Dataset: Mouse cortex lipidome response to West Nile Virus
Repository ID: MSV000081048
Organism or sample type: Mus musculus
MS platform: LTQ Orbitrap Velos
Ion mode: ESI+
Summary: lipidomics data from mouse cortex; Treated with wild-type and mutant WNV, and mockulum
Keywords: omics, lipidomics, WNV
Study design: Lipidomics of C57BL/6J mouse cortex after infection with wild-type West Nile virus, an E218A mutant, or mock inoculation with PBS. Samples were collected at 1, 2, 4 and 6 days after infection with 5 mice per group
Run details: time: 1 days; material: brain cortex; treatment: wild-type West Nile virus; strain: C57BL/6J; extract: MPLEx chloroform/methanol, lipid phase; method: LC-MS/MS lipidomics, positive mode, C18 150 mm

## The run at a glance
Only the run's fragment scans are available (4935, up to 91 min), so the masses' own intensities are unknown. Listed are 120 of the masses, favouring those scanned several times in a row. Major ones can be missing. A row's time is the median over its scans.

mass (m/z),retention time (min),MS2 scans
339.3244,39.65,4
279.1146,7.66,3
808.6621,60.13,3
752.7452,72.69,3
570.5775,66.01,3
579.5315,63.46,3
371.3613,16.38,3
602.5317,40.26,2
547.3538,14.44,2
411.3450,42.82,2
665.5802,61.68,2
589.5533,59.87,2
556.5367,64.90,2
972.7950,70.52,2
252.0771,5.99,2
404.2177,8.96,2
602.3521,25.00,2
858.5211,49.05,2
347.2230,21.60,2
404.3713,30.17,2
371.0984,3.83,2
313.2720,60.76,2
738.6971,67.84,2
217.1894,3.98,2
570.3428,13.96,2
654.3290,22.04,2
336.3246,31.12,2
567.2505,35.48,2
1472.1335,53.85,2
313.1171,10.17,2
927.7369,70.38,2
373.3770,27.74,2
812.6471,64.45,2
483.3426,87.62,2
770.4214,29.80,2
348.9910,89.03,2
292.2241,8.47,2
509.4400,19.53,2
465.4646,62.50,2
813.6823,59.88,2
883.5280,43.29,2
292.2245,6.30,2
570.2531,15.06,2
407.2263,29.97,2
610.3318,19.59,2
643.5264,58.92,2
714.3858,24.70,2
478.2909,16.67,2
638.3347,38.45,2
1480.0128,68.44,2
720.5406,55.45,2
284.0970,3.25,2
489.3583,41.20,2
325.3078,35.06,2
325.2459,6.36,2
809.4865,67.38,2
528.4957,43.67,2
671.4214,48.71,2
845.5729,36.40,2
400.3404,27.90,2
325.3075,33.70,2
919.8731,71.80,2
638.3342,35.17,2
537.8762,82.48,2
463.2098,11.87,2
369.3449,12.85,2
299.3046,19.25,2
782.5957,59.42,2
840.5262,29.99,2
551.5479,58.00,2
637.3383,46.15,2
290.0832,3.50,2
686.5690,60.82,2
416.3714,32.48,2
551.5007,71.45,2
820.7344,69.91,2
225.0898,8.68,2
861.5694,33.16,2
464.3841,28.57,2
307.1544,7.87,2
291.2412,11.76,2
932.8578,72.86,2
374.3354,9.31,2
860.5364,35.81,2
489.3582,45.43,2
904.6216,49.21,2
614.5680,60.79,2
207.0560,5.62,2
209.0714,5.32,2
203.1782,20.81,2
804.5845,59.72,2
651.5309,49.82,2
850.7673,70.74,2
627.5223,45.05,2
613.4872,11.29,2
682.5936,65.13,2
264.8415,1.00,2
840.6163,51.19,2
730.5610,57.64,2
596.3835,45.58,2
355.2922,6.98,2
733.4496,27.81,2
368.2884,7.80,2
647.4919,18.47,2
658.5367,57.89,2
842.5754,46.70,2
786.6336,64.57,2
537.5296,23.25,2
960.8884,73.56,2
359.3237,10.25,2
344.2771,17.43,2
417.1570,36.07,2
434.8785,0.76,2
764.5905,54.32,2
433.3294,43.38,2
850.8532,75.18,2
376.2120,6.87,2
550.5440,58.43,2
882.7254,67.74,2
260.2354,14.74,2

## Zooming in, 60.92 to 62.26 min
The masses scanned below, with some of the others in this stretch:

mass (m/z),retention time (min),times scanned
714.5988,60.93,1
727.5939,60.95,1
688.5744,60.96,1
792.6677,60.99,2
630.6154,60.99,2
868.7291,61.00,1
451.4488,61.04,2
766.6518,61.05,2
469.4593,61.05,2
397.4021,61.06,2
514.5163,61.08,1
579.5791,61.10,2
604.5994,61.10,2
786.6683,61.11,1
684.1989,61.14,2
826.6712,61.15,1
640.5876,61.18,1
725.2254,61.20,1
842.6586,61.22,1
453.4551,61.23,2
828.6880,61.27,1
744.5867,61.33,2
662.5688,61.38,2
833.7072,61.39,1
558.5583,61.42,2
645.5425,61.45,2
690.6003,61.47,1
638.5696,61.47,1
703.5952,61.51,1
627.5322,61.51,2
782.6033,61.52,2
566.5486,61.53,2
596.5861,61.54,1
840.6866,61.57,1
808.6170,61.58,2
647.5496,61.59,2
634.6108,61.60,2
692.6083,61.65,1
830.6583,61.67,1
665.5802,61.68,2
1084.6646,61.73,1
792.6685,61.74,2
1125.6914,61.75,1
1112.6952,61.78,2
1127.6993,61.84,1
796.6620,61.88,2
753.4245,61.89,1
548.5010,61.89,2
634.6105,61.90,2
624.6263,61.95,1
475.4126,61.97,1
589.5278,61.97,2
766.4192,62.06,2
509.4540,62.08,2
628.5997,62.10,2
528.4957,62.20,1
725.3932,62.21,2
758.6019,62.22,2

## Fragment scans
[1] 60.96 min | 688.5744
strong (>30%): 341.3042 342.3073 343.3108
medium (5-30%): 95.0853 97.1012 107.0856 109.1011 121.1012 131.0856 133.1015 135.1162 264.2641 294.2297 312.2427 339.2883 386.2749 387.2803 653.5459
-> Fragments with one fitting formula: 135.1162 C10H15+, 133.1015 C10H13+, 131.0856 C10H11+, 121.1012 C9H13+, 109.1011 C8H13+, 107.0856 C8H11+, 97.1012 C7H13+, 95.0853 C7H11+. No formula scored well. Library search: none.

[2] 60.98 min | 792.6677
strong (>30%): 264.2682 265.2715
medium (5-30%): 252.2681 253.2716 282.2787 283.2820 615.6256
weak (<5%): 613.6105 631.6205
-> Tentatively the lipid HexCer 42:2;O2 (C48H91NO8, [M+H-H2O]+).
Peak formulas, by exact mass:
252.2681 C17H34N+
264.2682 C18H34N+
282.2787 C18H36NO+
613.6105 C39H81O4+

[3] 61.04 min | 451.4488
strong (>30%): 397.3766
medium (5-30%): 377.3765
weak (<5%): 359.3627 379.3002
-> Ion formula probably C30H59O2+. Another ion of the same compound would help confirm this. Much of the strong signal is not assigned to this ion.

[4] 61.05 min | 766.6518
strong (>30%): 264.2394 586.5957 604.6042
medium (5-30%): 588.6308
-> Composition C46H88NO7+; not identified further. A better scan would help confirm this.

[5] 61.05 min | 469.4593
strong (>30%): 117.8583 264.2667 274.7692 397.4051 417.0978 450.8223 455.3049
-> Ion formula probably C30H61O3+.

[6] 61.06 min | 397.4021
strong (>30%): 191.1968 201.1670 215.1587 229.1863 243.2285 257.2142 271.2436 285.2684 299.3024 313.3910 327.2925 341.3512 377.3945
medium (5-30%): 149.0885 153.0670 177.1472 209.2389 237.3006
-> Ion formula probably C26H53O2+. Much of the strong signal is not assigned to this ion.

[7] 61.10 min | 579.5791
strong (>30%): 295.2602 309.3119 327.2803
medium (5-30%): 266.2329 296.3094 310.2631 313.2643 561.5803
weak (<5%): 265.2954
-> Composition C37H75N2O2+; not identified further. A better scan would help confirm this. Much of the strong signal is not assigned to this ion.

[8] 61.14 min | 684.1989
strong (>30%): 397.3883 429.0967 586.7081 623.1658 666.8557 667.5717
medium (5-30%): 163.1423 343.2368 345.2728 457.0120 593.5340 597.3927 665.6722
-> Reads as siloxane background ion. A better scan would help confirm this.

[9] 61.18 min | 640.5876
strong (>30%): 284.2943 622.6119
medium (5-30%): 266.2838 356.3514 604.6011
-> Composition C39H78NO5+; not identified further. Much of the strong signal is not assigned to this ion.

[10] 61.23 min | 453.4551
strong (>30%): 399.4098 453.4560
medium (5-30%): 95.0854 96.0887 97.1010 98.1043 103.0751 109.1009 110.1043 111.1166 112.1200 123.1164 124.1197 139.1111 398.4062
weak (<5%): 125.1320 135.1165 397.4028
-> Fragments with one fitting formula: 135.1165 C10H15+, 125.1320 C9H17+, 123.1164 C9H15+, 111.1166 C8H15+, 109.1009 C8H13+, 103.0751 C5H11O2+, 97.1010 C7H13+, 95.0854 C7H11+. No formula scored well. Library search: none.

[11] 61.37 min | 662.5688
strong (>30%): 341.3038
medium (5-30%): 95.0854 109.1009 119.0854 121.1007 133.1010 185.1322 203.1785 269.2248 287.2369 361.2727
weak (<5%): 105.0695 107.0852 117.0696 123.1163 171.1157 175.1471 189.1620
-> Lipid DG 18:0_20:4 (C41H72O5, [M+NH4]+), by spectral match.
Peak formulas, by exact mass:
95.0854 C7H11+
105.0695 C8H9+
107.0852 C8H11+
109.1009 C8H13+
117.0696 C9H9+
119.0854 C9H11+
121.1007 C9H13+
123.1163 C9H15+
133.1010 C10H13+
171.1157 C13H15+
175.1471 C13H19+
185.1322 C14H17+
203.1785 C15H23+
269.2248 C20H29+
287.2369 C20H31O+
341.3038 C21H41O3+
361.2727 C23H37O3+

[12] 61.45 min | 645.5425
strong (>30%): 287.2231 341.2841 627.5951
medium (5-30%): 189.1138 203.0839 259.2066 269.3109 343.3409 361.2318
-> Elutes with scan 11, and the two masses fit one molecule, C41H72O5, as [M+NH4]+ there and [M+H]+ here. The ion is then C41H73O5+.

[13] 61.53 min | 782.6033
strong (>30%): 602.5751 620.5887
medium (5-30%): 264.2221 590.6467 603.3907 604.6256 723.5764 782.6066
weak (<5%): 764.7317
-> Ion formula probably C45H85NO7P+. A better scan would help confirm this.

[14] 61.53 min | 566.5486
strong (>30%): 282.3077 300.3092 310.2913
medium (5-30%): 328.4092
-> Composition C36H72NO3+; not identified further. A better scan would help confirm this. Much of the strong signal is not assigned to this ion.

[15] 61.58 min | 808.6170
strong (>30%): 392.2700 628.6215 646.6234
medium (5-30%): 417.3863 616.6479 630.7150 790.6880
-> Ion formula probably C47H87NO7P+. A better scan would help confirm this.
Peak formulas, by exact mass:
628.6215 C39H82NO4+

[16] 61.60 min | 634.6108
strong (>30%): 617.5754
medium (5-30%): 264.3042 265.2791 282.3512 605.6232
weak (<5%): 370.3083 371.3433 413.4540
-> Ion formula probably C41H80NO3+. A better scan would help confirm this.

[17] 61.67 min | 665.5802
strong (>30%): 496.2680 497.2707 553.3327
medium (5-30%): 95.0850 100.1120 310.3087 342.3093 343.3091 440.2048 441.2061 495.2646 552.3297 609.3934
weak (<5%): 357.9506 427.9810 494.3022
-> Fragments with one fitting formula: 100.1120 C6H14N+, 95.0850 C7H11+. No formula scored well. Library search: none.

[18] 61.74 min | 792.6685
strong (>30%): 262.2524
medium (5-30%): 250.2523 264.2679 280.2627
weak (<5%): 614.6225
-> Tentatively the lipid HexCer 42:2;O2 (C48H91NO8, [M+H-H2O]+).
Peak formulas, by exact mass:
250.2523 C17H32N+
262.2524 C18H32N+
264.2679 C18H34N+
280.2627 C18H34NO+
614.6225 C42H80NO+

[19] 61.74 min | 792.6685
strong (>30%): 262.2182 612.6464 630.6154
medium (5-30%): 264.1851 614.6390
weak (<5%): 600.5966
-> Composition C48H90NO7+; not identified further. A better scan would help confirm this.

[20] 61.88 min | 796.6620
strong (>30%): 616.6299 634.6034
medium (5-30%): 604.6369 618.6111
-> Composition C47H90NO8+; not identified further. A better scan would help confirm this.

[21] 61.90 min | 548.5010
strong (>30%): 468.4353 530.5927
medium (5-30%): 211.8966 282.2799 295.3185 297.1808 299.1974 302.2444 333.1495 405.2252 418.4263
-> Ion formula probably C35H66NO3+. A better scan would help confirm this.

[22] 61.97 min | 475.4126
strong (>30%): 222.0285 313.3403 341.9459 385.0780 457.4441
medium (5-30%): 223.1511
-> Composition C31H55O3+; not identified further. A better scan would help confirm this.

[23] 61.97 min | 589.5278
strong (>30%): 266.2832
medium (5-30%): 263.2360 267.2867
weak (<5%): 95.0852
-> Ion formula probably C37H69N2O3+. Another ion of the same compound would help confirm this.
Peak formulas, by exact mass:
95.0852 C7H11+
263.2360 C18H31O+
266.2832 C18H36N+

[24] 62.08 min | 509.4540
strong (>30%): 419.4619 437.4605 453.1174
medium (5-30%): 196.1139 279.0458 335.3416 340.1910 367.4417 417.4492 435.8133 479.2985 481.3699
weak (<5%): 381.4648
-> Ion formula probably C32H61O4+. A better scan would help confirm this.

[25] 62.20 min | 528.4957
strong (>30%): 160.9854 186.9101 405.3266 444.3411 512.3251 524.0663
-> Ion formula probably C32H66NO4+. A better scan would help confirm this.

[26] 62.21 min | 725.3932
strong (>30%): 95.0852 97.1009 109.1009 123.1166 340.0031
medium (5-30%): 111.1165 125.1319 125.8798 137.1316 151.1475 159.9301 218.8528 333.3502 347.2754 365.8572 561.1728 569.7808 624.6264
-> Fragments with one fitting formula: 151.1475 C11H19+, 137.1316 C10H17+, 125.1319 C9H17+, 123.1166 C9H15+, 111.1165 C8H15+, 109.1009 C8H13+, 97.1009 C7H13+, 95.0852 C7H11+. No formula scored well. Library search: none.

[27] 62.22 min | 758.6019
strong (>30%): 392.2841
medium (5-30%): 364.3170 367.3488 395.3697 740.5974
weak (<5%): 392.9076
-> Ion formula probably C43H85NO7P+.
Peak formulas, by exact mass:
740.5974 C43H83NO6P+ loss of H2O

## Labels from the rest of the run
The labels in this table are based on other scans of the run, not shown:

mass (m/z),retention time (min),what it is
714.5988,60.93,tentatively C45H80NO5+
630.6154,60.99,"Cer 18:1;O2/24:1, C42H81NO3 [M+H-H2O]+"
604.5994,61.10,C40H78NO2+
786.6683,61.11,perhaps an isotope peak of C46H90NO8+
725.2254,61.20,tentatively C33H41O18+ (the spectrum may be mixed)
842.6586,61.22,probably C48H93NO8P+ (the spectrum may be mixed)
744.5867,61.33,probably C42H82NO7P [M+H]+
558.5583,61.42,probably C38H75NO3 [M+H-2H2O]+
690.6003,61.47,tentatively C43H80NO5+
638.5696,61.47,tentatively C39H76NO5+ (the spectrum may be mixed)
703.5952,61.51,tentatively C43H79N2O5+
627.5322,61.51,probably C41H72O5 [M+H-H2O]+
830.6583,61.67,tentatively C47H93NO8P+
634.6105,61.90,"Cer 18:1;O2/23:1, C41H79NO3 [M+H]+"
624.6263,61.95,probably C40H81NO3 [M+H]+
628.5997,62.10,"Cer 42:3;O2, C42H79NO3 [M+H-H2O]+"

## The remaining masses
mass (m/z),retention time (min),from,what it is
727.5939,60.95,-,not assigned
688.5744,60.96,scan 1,not assigned
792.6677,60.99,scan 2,"tentatively HexCer 42:2;O2, C48H91NO8 [M+H-H2O]+"
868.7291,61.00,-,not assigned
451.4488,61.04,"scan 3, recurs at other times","tentatively C30H59O2+ (the spectrum may be mixed) (perhaps background, or a peak's tail)"
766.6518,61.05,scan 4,probably C46H88NO7+
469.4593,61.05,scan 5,tentatively C30H61O3+
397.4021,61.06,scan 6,tentatively C26H53O2+ (the spectrum may be mixed)
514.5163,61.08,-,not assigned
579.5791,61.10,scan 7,probably C37H75N2O2+ (the spectrum may be mixed)
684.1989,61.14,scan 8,probably a siloxane background ion
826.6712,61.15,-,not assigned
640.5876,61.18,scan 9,probably C39H78NO5+ (the spectrum may be mixed)
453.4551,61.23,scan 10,not assigned
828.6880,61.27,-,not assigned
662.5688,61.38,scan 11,"putatively DG 18:0_20:4, C41H72O5 [M+NH4]+"
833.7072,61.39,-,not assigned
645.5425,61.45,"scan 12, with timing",probably [M+H]+ of the molecule that gives 662.5688 (putatively DG 18:0_20:4)
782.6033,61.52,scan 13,tentatively C45H85NO7P+
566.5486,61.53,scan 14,probably C36H72NO3+ (the spectrum may be mixed)
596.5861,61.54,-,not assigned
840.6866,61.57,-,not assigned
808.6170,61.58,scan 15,tentatively C47H87NO7P+
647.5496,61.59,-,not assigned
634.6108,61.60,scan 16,tentatively C41H80NO3+
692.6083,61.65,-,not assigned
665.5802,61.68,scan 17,not assigned
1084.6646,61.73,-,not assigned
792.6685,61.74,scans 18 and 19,"tentatively HexCer 42:2;O2, C48H91NO8 [M+H-H2O]+"
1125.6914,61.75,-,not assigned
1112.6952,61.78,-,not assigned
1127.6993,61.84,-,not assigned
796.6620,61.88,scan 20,probably C47H90NO8+
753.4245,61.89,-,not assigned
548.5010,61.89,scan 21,tentatively C35H66NO3+
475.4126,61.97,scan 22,probably C31H55O3+
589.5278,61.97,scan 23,tentatively C37H69N2O3+
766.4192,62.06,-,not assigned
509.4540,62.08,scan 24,tentatively C32H61O4+
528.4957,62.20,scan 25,tentatively C32H66NO4+
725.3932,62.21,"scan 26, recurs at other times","not assigned (perhaps background, or a peak's tail)"
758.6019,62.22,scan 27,tentatively C43H85NO7P+

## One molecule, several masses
- At 61.38 min, 2 masses probably come from one molecule, putatively DG 18:0_20:4 (C41H72O5): 662.5688 [M+NH4]+ and 645.5425 [M+H]+.